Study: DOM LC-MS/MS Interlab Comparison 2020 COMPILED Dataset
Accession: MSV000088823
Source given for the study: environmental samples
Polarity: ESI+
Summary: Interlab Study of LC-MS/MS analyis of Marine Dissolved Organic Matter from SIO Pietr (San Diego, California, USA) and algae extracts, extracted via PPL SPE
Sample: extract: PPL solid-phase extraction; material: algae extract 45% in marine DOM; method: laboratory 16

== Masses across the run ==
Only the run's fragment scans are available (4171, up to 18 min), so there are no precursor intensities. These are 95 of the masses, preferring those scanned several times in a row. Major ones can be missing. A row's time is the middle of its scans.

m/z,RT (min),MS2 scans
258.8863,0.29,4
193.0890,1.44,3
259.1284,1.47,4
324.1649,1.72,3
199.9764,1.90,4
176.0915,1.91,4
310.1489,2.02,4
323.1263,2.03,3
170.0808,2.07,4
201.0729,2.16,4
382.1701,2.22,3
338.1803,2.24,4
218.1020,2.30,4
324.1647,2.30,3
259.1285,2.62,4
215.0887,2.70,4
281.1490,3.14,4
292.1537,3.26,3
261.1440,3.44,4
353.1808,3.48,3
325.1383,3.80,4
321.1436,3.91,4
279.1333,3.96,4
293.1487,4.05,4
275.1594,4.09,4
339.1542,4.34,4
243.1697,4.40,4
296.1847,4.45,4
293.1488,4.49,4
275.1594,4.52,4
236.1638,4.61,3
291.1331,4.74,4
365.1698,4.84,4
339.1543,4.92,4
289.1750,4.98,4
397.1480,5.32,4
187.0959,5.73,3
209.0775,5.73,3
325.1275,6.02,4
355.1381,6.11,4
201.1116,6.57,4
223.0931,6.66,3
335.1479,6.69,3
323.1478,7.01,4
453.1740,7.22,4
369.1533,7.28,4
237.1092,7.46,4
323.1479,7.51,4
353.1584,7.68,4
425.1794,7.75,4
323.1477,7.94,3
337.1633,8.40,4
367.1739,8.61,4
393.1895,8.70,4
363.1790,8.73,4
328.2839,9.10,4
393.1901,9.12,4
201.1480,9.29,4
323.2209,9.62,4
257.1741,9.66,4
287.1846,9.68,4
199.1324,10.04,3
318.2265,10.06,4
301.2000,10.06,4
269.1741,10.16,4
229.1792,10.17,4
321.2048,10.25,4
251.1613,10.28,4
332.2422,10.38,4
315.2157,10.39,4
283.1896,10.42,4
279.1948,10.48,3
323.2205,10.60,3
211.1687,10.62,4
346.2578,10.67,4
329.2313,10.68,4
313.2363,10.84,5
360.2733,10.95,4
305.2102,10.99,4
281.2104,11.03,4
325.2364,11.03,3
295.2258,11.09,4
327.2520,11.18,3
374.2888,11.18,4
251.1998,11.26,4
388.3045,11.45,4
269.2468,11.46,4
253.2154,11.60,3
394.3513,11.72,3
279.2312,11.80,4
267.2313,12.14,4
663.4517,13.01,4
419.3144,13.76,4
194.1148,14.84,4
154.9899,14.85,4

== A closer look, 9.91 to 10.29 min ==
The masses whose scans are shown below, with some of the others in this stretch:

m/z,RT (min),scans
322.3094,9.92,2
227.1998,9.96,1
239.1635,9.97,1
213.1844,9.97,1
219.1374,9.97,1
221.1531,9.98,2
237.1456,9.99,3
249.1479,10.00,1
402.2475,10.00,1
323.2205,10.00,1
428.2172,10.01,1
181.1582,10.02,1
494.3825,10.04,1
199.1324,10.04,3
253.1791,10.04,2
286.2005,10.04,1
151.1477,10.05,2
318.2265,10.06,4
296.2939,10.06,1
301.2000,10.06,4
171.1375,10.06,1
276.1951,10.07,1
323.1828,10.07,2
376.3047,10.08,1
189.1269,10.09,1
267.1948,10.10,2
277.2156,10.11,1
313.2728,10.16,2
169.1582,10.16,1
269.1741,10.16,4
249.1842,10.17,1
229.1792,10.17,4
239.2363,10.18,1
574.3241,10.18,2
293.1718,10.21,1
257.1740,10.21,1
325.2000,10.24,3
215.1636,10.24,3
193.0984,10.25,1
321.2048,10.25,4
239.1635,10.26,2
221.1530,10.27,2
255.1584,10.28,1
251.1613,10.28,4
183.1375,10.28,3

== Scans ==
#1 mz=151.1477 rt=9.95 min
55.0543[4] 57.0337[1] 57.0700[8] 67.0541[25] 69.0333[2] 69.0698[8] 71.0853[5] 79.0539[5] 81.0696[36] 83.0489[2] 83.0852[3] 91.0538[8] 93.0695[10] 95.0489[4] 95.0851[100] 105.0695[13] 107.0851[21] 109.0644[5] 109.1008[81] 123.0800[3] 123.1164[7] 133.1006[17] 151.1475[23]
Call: Composition C11H19+; not identified further.
Peak formulas, by exact mass: 151.1475: C11H19+ (precursor); 123.1164: C9H15+ (loss of C2H4); 109.1008: C8H13+ (loss of C3H6); 107.0851: C8H11+ (loss of C3H8); 95.0851: C7H11+ (loss of C4H8); 93.0695: C7H9+ (loss of C4H10); 81.0696: C6H9+ (loss of C5H10); 79.0539: C6H7+ (loss of C5H12); 71.0853: C5H11+ (loss of C6H8); 69.0698: C5H9+ (loss of C6H10); 67.0541: C5H7+ (loss of C6H12); 57.0700: C4H9+ (loss of C7H10)

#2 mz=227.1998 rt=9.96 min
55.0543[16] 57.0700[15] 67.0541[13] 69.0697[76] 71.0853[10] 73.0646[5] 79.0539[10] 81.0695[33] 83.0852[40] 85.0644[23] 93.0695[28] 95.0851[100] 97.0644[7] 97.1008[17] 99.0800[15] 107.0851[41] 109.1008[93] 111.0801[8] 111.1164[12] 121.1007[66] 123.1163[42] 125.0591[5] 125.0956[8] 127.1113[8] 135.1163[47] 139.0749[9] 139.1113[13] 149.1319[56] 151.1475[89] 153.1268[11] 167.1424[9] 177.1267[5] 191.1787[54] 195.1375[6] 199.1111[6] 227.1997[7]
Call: Ion C14H27O2+, likely [M+H]+ of C14H26O2; structure open.
Peak formulas, by exact mass: 227.1997: C14H27O2+ (precursor); 191.1787: C14H23+ (loss of 2 H2O); 167.1424: C11H19O+ (loss of C3H8O); 153.1268: C10H17O+ (loss of C4H10O); 151.1475: C11H19+ (loss of C3H8O2); 149.1319: C11H17+; 139.1113: C9H15O+ (loss of C5H12O); 127.1113: C8H15O+; 125.0956: C8H13O+; 123.1163: C9H15+; 121.1007: C9H13+; 111.1164: C8H15+; 111.0801: C7H11O+; 109.1008: C8H13+; 107.0851: C8H11+; 99.0800: C6H11O+; 97.1008: C7H13+; 97.0644: C6H9O+; 95.0851: C7H11+; 93.0695: C7H9+; 85.0644: C5H9O+; 83.0852: C6H11+; 81.0695: C6H9+; 79.0539: C6H7+; 73.0646: C4H9O+; 71.0853: C5H11+; 69.0697: C5H9+; 67.0541: C5H7+; 57.0700: C4H9+; 55.0543: C4H7+

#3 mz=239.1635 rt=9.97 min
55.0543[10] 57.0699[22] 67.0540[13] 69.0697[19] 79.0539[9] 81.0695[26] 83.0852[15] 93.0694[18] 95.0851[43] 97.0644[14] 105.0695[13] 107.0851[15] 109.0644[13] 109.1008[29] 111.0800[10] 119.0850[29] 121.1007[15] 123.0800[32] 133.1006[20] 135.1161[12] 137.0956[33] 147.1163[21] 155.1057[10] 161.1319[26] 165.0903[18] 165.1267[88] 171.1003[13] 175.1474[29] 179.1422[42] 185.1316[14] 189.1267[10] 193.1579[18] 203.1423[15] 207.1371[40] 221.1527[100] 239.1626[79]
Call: Composition C14H23O3+; not identified further.
Peak formulas, by exact mass: 239.1626: C14H23O3+ (precursor); 221.1527: C14H21O2+ (loss of H2O); 207.1371: C13H19O2+ (loss of CH4O); 203.1423: C14H19O+ (loss of 2 H2O); 193.1579: C13H21O+ (loss of CH2O2); 189.1267: C13H17O+; 185.1316: C14H17+ (loss of 3 H2O); 179.1422: C12H19O+ (loss of C2H4O2); 175.1474: C13H19+ (loss of CH2O2 + H2O); 171.1003: C9H15O3+ (loss of C5H8); 165.1267: C11H17O+ (loss of C3H6O2); 165.0903: C10H13O2+ (loss of C4H10O); 161.1319: C12H17+ (loss of C2H6O3); 155.1057: C9H15O2+ (loss of C5H8O); 147.1163: C11H15+ (loss of C3H8O3); 137.0956: C9H13O+; 135.1161: C10H15+; 133.1006: C10H13+; 123.0800: C8H11O+; 121.1007: C9H13+; 119.0850: C9H11+; 111.0800: C7H11O+; 109.1008: C8H13+; 109.0644: C7H9O+; 107.0851: C8H11+; 105.0695: C8H9+; 97.0644: C6H9O+; 95.0851: C7H11+; 93.0694: C7H9+; 83.0852: C6H11+; 81.0695: C6H9+; 79.0539: C6H7+; 69.0697: C5H9+; 67.0540: C5H7+; 57.0699: C4H9+; 55.0543: C4H7+

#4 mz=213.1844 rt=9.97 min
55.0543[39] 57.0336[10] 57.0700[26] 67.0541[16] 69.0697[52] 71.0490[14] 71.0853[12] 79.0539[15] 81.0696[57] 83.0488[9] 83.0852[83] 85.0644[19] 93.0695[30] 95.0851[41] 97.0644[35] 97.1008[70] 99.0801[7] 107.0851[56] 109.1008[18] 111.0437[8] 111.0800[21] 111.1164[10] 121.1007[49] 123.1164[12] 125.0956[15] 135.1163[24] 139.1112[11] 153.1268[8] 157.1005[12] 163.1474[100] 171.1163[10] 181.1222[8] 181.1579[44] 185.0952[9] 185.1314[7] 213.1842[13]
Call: Composition C13H25O2+; not identified further.
Candidates for C13H26O3 [M+H-H2O]+, with the chance of each: 0.07 methyl 5-hydroxydodecanoate, CCCCCCCC(O)CCCC(=O)OC; 0.05 methyl 10-hydroxydodecanoate, CCC(O)CCCCCCCCC(=O)OC; 0.03 methyl 4-hydroxydodecanoate, CCCCCCCCC(O)CCC(=O)OC; 0.85 not listed
Peak formulas, by exact mass: 213.1842: C13H25O2+ (precursor); 181.1579: C12H21O+ (loss of CH4O); 163.1474: C12H19+; 153.1268: C10H17O+ (loss of C3H8O); 139.1112: C9H15O+ (loss of C4H10O); 135.1163: C10H15+; 125.0956: C8H13O+ (loss of C5H12O); 123.1164: C9H15+ (loss of C4H10O2); 111.1164: C8H15+; 111.0800: C7H11O+; 109.1008: C8H13+; 107.0851: C8H11+; 99.0801: C6H11O+; 97.1008: C7H13+; 97.0644: C6H9O+; 95.0851: C7H11+; 93.0695: C7H9+; 85.0644: C5H9O+; 83.0852: C6H11+; 83.0488: C5H7O+; 81.0696: C6H9+; 79.0539: C6H7+; 71.0853: C5H11+; 71.0490: C4H7O+; 69.0697: C5H9+; 67.0541: C5H7+; 57.0700: C4H9+; 57.0336: C3H5O+; 55.0543: C4H7+

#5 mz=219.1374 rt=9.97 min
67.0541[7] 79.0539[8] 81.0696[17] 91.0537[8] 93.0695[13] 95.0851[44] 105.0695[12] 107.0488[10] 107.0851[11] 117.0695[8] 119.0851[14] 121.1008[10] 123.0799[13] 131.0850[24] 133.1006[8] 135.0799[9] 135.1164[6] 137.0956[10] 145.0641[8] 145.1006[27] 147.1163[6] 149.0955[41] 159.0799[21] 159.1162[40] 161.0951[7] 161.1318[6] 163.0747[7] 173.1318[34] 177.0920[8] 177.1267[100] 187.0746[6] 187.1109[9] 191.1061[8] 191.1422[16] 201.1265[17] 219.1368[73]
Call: Composition C14H19O2+; not identified further.
Peak formulas, by exact mass: 219.1368: C14H19O2+ (precursor); 201.1265: C14H17O+ (loss of H2O); 191.1422: C13H19O+ (loss of CO); 191.1061: C12H15O2+ (loss of C2H4); 187.1109: C13H15O+ (loss of CH4O); 177.1267: C12H17O+ (loss of C2H2O); 173.1318: C13H17+ (loss of CH2O2); 163.0747: C10H11O2+ (loss of C4H8); 161.1318: C12H17+ (loss of C2H2O2); 161.0951: C11H13O+ (loss of C3H6O); 159.1162: C12H15+ (loss of C2H4O2); 159.0799: C11H11O+ (loss of C3H8O); 149.0955: C10H13O+ (loss of C4H6O); 147.1163: C11H15+ (loss of C3H4O2); 145.1006: C11H13+ (loss of C3H6O2); 145.0641: C10H9O+ (loss of C4H10O); 137.0956: C9H13O+ (loss of C5H6O); 135.1164: C10H15+ (loss of C4H4O2); 135.0799: C9H11O+ (loss of C5H8O); 133.1006: C10H13+ (loss of C4H6O2); 131.0850: C10H11+ (loss of C4H8O2); 123.0799: C8H11O+ (loss of C6H8O); 121.1008: C9H13+ (loss of C5H6O2); 119.0851: C9H11+; 117.0695: C9H9+; 107.0851: C8H11+; 107.0488: C7H7O+; 105.0695: C8H9+; 95.0851: C7H11+; 93.0695: C7H9+; 91.0537: C7H7+; 81.0696: C6H9+; 79.0539: C6H7+; 67.0541: C5H7+

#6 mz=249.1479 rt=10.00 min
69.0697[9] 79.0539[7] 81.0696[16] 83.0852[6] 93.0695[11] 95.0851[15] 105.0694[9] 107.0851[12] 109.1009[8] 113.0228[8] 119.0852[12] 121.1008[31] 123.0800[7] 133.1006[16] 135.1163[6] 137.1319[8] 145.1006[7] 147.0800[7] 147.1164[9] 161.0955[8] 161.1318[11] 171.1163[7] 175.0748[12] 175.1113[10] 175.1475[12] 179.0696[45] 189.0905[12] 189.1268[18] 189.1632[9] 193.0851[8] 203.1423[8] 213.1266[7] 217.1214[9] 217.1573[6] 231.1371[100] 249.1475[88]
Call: Composition C15H21O3+; not identified further.
Peak formulas, by exact mass: 249.1475: C15H21O3+ (precursor); 231.1371: C15H19O2+ (loss of H2O); 217.1214: C14H17O2+ (loss of CH4O); 213.1266: C15H17O+ (loss of 2 H2O); 203.1423: C14H19O+ (loss of CH2O2); 193.0851: C11H13O3+ (loss of C4H8); 189.1268: C13H17O+ (loss of C2H4O2); 189.0905: C12H13O2+ (loss of C3H8O); 179.0696: C10H11O3+ (loss of C5H10); 175.1475: C13H19+ (loss of C2H2O3); 175.1113: C12H15O+ (loss of C3H6O2); 175.0748: C11H11O2+ (loss of C4H10O); 171.1163: C13H15+ (loss of C2H6O3); 161.1318: C12H17+ (loss of C3H4O3); 161.0955: C11H13O+ (loss of C4H8O2); 147.1164: C11H15+; 147.0800: C10H11O+; 145.1006: C11H13+; 137.1319: C10H17+; 135.1163: C10H15+; 133.1006: C10H13+; 123.0800: C8H11O+; 121.1008: C9H13+; 119.0852: C9H11+; 113.0228: C5H5O3+; 109.1009: C8H13+; 107.0851: C8H11+; 105.0694: C8H9+; 95.0851: C7H11+; 93.0695: C7H9+; 83.0852: C6H11+; 81.0696: C6H9+; 79.0539: C6H7+; 69.0697: C5H9+

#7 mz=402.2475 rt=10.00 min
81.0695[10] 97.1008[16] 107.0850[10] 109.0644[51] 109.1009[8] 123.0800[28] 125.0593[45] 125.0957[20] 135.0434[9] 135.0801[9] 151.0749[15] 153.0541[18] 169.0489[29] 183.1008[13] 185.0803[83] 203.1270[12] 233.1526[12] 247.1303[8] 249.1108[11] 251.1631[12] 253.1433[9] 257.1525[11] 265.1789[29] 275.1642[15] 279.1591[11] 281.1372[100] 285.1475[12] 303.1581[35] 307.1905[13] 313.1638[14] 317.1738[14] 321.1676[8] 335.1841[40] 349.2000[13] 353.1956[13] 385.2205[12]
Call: Ion C20H36NO7+, likely [M+NH4]+ of C20H32O7; structure open.
Peak formulas, by exact mass: 385.2205: C20H33O7+ (loss of NH3); 349.2000: C20H29O5+ (loss of 2 H2O + NH3); 335.1841: C19H27O5+; 321.1676: C18H25O5+; 317.1738: C19H25O4+; 313.1638: C16H25O6+ (loss of C4H11NO); 303.1581: C18H23O4+; 285.1475: C18H21O3+; 265.1789: C16H25O3+; 257.1525: C17H21O2+; 253.1433: C14H21O4+; 251.1631: C15H23O3+; 203.1270: C10H19O4+; 185.0803: C9H13O4+; 183.1008: C10H15O3+; 169.0489: C8H9O4+; 153.0541: C8H9O3+; 151.0749: C9H11O2+; 135.0801: C9H11O+; 135.0434: C8H7O2+; 125.0957: C8H13O+; 125.0593: C7H9O2+; 123.0800: C8H11O+; 109.1009: C8H13+; 109.0644: C7H9O+; 107.0850: C8H11+; 97.1008: C7H13+; 81.0695: C6H9+

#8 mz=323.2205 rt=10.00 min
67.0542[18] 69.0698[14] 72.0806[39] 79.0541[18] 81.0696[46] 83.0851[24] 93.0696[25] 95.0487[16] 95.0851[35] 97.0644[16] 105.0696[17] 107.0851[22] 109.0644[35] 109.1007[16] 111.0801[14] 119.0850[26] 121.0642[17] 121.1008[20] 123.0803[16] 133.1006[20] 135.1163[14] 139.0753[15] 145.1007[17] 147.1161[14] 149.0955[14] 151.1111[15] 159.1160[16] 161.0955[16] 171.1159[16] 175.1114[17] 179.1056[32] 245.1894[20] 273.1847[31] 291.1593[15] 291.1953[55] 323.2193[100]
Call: Composition C19H31O4+; not identified further.
Peak formulas, by exact mass: 323.2193: C19H31O4+ (precursor); 291.1953: C18H27O3+ (loss of CH4O); 273.1847: C18H25O2+; 245.1894: C17H25O+ (loss of C2H6O3); 179.1056: C11H15O2+; 175.1114: C12H15O+; 171.1159: C13H15+; 161.0955: C11H13O+; 159.1160: C12H15+; 151.1111: C10H15O+; 149.0955: C10H13O+; 147.1161: C11H15+; 145.1007: C11H13+; 139.0753: C8H11O2+; 135.1163: C10H15+; 133.1006: C10H13+; 123.0803: C8H11O+; 121.1008: C9H13+; 121.0642: C8H9O+; 119.0850: C9H11+; 111.0801: C7H11O+; 109.1007: C8H13+; 109.0644: C7H9O+; 107.0851: C8H11+; 105.0696: C8H9+; 97.0644: C6H9O+; 95.0851: C7H11+; 95.0487: C6H7O+; 93.0696: C7H9+; 83.0851: C6H11+; 81.0696: C6H9+; 79.0541: C6H7+; 69.0698: C5H9+; 67.0542: C5H7+

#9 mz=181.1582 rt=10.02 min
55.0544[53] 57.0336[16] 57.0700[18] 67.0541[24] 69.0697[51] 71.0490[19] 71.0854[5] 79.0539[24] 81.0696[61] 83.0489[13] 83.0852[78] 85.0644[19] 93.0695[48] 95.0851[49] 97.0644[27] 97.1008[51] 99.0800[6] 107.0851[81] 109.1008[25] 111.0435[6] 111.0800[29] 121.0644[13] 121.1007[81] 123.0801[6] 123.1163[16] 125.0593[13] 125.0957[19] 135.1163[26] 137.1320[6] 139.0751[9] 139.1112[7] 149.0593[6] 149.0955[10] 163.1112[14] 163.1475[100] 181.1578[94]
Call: Composition C12H21O+; not identified further.
Peak formulas, by exact mass: 181.1578: C12H21O+ (precursor); 163.1475: C12H19+ (loss of H2O); 139.1112: C9H15O+ (loss of C3H6); 137.1320: C10H17+ (loss of C2H4O); 135.1163: C10H15+ (loss of C2H6O); 125.0957: C8H13O+ (loss of C4H8); 123.1163: C9H15+ (loss of C3H6O); 123.0801: C8H11O+ (loss of C4H10); 121.1007: C9H13+ (loss of C3H8O); 111.0800: C7H11O+ (loss of C5H10); 109.1008: C8H13+ (loss of C4H8O); 107.0851: C8H11+ (loss of C4H10O); 99.0800: C6H11O+ (loss of C6H10); 97.1008: C7H13+ (loss of C5H8O); 97.0644: C6H9O+ (loss of C6H12); 95.0851: C7H11+ (loss of C5H10O); 93.0695: C7H9+ (loss of C5H12O); 85.0644: C5H9O+ (loss of C7H12); 83.0852: C6H11+ (loss of C6H10O); 83.0489: C5H7O+ (loss of C7H14); 81.0696: C6H9+; 79.0539: C6H7+; 71.0854: C5H11+; 71.0490: C4H7O+; 69.0697: C5H9+; 67.0541: C5H7+; 57.0700: C4H9+; 57.0336: C3H5O+; 55.0544: C4H7+

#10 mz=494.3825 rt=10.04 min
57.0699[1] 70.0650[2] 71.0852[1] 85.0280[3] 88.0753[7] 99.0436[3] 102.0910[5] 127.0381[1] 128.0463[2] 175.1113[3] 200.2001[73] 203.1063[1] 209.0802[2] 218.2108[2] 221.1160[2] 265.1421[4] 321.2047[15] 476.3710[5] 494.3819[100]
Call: Ion C29H52NO5+, likely [M+H]+ of C29H51NO5; structure open.
Peak formulas, by exact mass: 494.3819: C29H52NO5+ (precursor); 476.3710: C29H50NO4+ (loss of H2O); 321.2047: C19H29O4+; 265.1421: C15H21O4+; 200.2001: C12H26NO+; 102.0910: C5H12NO+; 99.0436: C5H7O2+; 88.0753: C4H10NO+; 85.0280: C4H5O2+

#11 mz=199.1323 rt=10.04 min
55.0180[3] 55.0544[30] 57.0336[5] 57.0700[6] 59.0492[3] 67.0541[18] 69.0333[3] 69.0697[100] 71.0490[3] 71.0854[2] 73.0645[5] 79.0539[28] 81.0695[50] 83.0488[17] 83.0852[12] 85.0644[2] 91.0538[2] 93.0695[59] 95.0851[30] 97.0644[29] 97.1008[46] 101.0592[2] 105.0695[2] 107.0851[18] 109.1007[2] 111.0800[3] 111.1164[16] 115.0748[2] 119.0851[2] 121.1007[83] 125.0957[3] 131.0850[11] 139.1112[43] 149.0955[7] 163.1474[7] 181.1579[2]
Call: Composition C11H19O3+; not identified further.
Peak formulas, by exact mass: 149.0955: C10H13O+; 139.1112: C9H15O+ (loss of C2H4O2); 131.0850: C10H11+; 121.1007: C9H13+ (loss of C2H6O3); 111.1164: C8H15+ (loss of C3H4O3); 107.0851: C8H11+ (loss of C3H8O3); 97.1008: C7H13+; 97.0644: C6H9O+; 95.0851: C7H11+; 93.0695: C7H9+; 83.0852: C6H11+; 83.0488: C5H7O+; 81.0695: C6H9+; 79.0539: C6H7+; 73.0645: C4H9O+; 69.0697: C5H9+; 67.0541: C5H7+; 57.0700: C4H9+; 57.0336: C3H5O+; 55.0544: C4H7+

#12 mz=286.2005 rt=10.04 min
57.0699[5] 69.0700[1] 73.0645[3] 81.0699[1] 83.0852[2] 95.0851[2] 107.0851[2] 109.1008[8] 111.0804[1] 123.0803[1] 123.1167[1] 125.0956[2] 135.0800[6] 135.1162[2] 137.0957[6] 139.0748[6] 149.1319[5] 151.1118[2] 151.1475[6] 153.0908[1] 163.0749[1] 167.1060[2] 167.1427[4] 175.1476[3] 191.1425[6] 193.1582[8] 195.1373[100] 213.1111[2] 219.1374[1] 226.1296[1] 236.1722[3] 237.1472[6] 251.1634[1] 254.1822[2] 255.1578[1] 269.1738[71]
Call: Composition C15H28NO4+; not identified further.
Peak formulas, by exact mass: 269.1738: C15H25O4+ (loss of NH3); 237.1472: C14H21O3+; 195.1373: C12H19O2+ (loss of C3H9NO2); 193.1582: C13H21O+ (loss of C2H7NO3); 191.1425: C13H19O+; 151.1475: C11H19+; 149.1319: C11H17+; 139.0748: C8H11O2+; 137.0957: C9H13O+; 135.0800: C9H11O+; 109.1008: C8H13+; 57.0699: C4H9+

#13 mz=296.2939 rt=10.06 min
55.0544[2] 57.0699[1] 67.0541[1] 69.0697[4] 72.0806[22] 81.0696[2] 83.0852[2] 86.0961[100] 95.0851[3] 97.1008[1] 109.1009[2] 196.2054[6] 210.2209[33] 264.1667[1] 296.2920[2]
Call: Ion C19H38NO+, likely [M+H]+ of C19H37NO; structure open.
Peak formulas, by exact mass: 296.2920: C19H38NO+ (precursor); 210.2209: C14H28N+ (loss of C5H10O); 196.2054: C13H26N+; 86.0961: C5H12N+; 72.0806: C4H10N+; 69.0697: C5H9+

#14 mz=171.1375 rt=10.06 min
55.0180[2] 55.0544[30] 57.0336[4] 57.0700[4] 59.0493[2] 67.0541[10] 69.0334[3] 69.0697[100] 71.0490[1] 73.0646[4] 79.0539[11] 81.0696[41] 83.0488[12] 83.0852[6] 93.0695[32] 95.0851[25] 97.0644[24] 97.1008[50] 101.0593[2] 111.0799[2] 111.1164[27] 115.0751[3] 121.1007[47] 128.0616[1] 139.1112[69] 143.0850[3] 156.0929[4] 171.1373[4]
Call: Tentatively the lipid FA 9:1 methyl ester (C10H18O2, [M+H]+).
Peak formulas, by exact mass: 171.1373: C10H19O2+ (precursor); 139.1112: C9H15O+ (loss of CH4O); 121.1007: C9H13+; 111.1164: C8H15+ (loss of C2H4O2); 97.1008: C7H13+ (loss of C3H6O2); 97.0644: C6H9O+ (loss of C4H10O); 95.0851: C7H11+ (loss of C3H8O2); 93.0695: C7H9+; 83.0852: C6H11+ (loss of C4H8O2); 83.0488: C5H7O+ (loss of C5H12O); 81.0696: C6H9+ (loss of C4H10O2); 79.0539: C6H7+; 69.0697: C5H9+; 67.0541: C5H7+; 57.0700: C4H9+; 55.0544: C4H7+

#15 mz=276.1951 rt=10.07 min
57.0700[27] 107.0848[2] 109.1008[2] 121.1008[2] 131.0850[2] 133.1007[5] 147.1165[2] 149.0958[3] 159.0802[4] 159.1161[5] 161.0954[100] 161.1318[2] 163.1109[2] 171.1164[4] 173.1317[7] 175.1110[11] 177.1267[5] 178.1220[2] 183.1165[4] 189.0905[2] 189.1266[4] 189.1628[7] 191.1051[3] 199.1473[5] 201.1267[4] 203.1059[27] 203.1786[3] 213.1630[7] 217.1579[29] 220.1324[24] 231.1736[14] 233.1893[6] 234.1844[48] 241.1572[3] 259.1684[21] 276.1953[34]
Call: Composition C17H26NO2+; not identified further.
Peak formulas, by exact mass: 276.1953: C17H26NO2+ (precursor); 259.1684: C17H23O2+ (loss of NH3); 234.1844: C15H24NO+ (loss of C2H2O); 233.1893: C16H25O+ (loss of HNCO); 231.1736: C16H23O+ (loss of CH3NO); 220.1324: C13H18NO2+ (loss of C4H8); 217.1579: C15H21O+ (loss of C2H5NO); 213.1630: C16H21+ (loss of CH5NO2); 203.1059: C13H15O2+ (loss of C4H11N); 199.1473: C15H19+ (loss of C2H7NO2); 189.1628: C14H21+ (loss of C3H5NO2); 189.1266: C13H17O+ (loss of C4H9NO); 177.1267: C12H17O+ (loss of C5H9NO); 175.1110: C12H15O+; 173.1317: C13H17+; 161.0954: C11H13O+; 159.1161: C12H15+; 133.1007: C10H13+; 57.0700: C4H9+

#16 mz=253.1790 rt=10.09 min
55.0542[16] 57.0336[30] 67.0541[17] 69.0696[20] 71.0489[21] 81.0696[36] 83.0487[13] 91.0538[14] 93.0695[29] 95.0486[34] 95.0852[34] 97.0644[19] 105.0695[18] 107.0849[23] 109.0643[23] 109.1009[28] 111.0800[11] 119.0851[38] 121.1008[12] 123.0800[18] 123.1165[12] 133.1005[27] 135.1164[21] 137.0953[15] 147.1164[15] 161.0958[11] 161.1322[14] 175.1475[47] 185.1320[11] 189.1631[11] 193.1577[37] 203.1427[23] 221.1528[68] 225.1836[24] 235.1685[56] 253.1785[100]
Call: Composition C15H25O3+; not identified further.
Peak formulas, by exact mass: 253.1785: C15H25O3+ (precursor); 235.1685: C15H23O2+ (loss of H2O); 225.1836: C14H25O2+ (loss of CO); 221.1528: C14H21O2+ (loss of CH4O); 203.1427: C14H19O+; 193.1577: C13H21O+ (loss of C2H4O2); 189.1631: C14H21+ (loss of CH2O2 + H2O); 185.1320: C14H17+; 175.1475: C13H19+ (loss of C2H6O3); 161.1322: C12H17+ (loss of C3H8O3); 147.1164: C11H15+; 137.0953: C9H13O+; 135.1164: C10H15+; 133.1005: C10H13+; 123.1165: C9H15+; 123.0800: C8H11O+; 121.1008: C9H13+; 119.0851: C9H11+; 111.0800: C7H11O+; 109.1009: C8H13+; 109.0643: C7H9O+; 107.0849: C8H11+; 105.0695: C8H9+; 97.0644: C6H9O+; 95.0852: C7H11+; 95.0486: C6H7O+; 93.0695: C7H9+; 91.0538: C7H7+; 83.0487: C5H7O+; 81.0696: C6H9+; 71.0489: C4H7O+; 69.0696: C5H9+; 67.0541: C5H7+; 57.0336: C3H5O+; 55.0542: C4H7+

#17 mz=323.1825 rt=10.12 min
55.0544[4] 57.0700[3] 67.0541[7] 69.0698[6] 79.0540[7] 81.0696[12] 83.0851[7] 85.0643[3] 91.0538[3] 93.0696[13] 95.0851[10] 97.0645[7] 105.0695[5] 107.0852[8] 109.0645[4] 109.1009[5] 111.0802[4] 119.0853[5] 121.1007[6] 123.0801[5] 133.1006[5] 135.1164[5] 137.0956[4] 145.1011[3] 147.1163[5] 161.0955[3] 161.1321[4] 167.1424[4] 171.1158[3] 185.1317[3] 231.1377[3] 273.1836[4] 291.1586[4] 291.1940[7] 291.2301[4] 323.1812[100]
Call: Ion C16H28NaO5+, likely [M+Na]+ of C16H28O5; structure open. This ion alone may not settle the call.
Peak formulas, by exact mass: 323.1812: C16H28NaO5+ (precursor); 231.1377: C15H19O2+; 185.1317: C14H17+; 171.1158: C13H15+; 167.1424: C11H19O+; 161.1321: C12H17+; 161.0955: C11H13O+; 147.1163: C11H15+; 145.1011: C11H13+; 137.0956: C9H13O+; 135.1164: C10H15+; 133.1006: C10H13+; 123.0801: C8H11O+; 121.1007: C9H13+; 119.0853: C9H11+; 111.0802: C7H11O+; 109.1009: C8H13+; 109.0645: C7H9O+; 107.0852: C8H11+; 105.0695: C8H9+; 97.0645: C6H9O+; 95.0851: C7H11+; 93.0696: C7H9+; 91.0538: C7H7+; 85.0643: C5H9O+; 83.0851: C6H11+; 81.0696: C6H9+; 79.0540: C6H7+; 69.0698: C5H9+; 67.0541: C5H7+; 57.0700: C4H9+; 55.0544: C4H7+

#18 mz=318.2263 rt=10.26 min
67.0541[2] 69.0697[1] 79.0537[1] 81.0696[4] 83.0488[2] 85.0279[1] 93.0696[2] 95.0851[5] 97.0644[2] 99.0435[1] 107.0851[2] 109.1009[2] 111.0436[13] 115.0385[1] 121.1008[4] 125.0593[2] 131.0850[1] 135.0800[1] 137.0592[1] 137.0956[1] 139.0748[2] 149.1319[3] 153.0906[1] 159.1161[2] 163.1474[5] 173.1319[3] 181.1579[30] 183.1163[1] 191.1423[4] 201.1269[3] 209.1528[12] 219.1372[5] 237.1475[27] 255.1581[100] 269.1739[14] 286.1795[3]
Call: Elutes with scan 17, and the two masses fit one molecule, C16H28O5, as [M+Na]+ there and [M+NH4]+ here. So this ion is probably C16H32NO5+.
Peak formulas, by exact mass: 269.1739: C15H25O4+; 255.1581: C14H23O4+; 237.1475: C14H21O3+; 219.1372: C14H19O2+; 209.1528: C13H21O2+; 181.1579: C12H21O+; 163.1474: C12H19+; 111.0436: C6H7O2+; 95.0851: C7H11+; 81.0696: C6H9+

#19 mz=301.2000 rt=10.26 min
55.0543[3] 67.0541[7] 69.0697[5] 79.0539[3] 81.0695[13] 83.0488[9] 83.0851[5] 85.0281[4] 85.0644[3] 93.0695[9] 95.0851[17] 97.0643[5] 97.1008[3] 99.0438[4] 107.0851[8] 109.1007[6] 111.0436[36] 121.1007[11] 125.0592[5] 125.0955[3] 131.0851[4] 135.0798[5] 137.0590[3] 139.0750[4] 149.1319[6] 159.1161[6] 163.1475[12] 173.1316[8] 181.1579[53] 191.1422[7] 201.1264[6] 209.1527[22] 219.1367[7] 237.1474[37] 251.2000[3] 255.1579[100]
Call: Comes out with scan 17, and the two masses fit one molecule, C16H28O5, as [M+Na]+ there and [M+H]+ here. So this ion is probably C16H29O5+.
Peak formulas, by exact mass: 255.1579: C14H23O4+ (loss of C2H6O); 237.1474: C14H21O3+; 219.1367: C14H19O2+; 209.1527: C13H21O2+ (loss of C3H8O3); 201.1264: C14H17O+; 191.1422: C13H19O+; 181.1579: C12H21O+; 173.1316: C13H17+; 163.1475: C12H19+; 159.1161: C12H15+; 149.1319: C11H17+; 139.0750: C8H11O2+; 135.0798: C9H11O+; 125.0592: C7H9O2+; 121.1007: C9H13+; 111.0436: C6H7O2+; 109.1007: C8H13+; 107.0851: C8H11+; 97.0643: C6H9O+; 95.0851: C7H11+; 93.0695: C7H9+; 83.0851: C6H11+; 83.0488: C5H7O+; 81.0695: C6H9+; 69.0697: C5H9+; 67.0541: C5H7+

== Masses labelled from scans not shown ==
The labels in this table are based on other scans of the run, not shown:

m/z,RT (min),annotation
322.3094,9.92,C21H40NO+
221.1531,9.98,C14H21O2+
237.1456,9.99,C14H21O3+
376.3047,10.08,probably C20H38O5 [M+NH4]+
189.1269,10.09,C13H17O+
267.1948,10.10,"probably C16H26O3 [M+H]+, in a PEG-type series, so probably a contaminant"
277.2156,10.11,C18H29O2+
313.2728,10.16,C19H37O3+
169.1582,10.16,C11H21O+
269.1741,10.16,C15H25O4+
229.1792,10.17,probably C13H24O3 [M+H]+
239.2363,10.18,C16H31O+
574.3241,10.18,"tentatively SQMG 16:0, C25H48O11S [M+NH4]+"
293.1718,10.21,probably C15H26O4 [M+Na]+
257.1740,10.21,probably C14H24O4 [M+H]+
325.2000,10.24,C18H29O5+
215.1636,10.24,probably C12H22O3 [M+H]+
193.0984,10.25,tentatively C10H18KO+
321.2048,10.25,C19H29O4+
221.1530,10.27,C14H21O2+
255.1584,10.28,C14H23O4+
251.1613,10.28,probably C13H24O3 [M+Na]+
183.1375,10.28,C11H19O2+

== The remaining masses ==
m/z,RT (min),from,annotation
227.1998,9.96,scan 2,probably C14H26O2 [M+H]+
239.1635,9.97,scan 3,C14H23O3+
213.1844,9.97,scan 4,C13H25O2+
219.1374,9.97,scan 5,C14H19O2+
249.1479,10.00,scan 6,C15H21O3+
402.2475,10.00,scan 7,probably C20H32O7 [M+NH4]+
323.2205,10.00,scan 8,C19H31O4+
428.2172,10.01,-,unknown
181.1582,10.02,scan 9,C12H21O+
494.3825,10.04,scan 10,probably C29H51NO5 [M+H]+
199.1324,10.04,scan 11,C11H19O3+
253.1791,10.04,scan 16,C15H25O3+
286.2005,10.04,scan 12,C15H28NO4+
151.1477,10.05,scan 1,C11H19+
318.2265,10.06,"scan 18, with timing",probably [M+NH4]+ of the molecule that gives 301.2000 (C16H28O5)
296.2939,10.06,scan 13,probably C19H37NO [M+H]+
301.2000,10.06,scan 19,probably C16H28O5 [M+H]+
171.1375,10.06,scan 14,"tentatively FA 9:1 methyl ester, C10H18O2 [M+H]+"
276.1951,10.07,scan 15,C17H26NO2+
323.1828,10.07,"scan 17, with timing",probably [M+Na]+ of the molecule that gives 301.2000 (C16H28O5)
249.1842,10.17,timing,"probably [M+H-H2O]+ of the molecule that gives 267.1948 (C16H26O3), in a PEG-type series, so probably a contaminant"
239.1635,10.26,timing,probably [M+H-H2O]+ of the molecule that gives 257.1740 (C14H24O4)

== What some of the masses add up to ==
- At 10.06 min, 3 masses probably come from one molecule, C16H28O5: 301.2000 [M+H]+, 323.1828 [M+Na]+ and 318.2265 [M+NH4]+.
- At 10.10 min, 2 masses probably come from one molecule, C16H26O3, in a PEG-type series, so probably a contaminant: 267.1948 [M+H]+ and 249.1842 [M+H-H2O]+.
- At 10.21 min, 2 masses probably come from one molecule, C14H24O4: 257.1740 [M+H]+ and 239.1635 [M+H-H2O]+.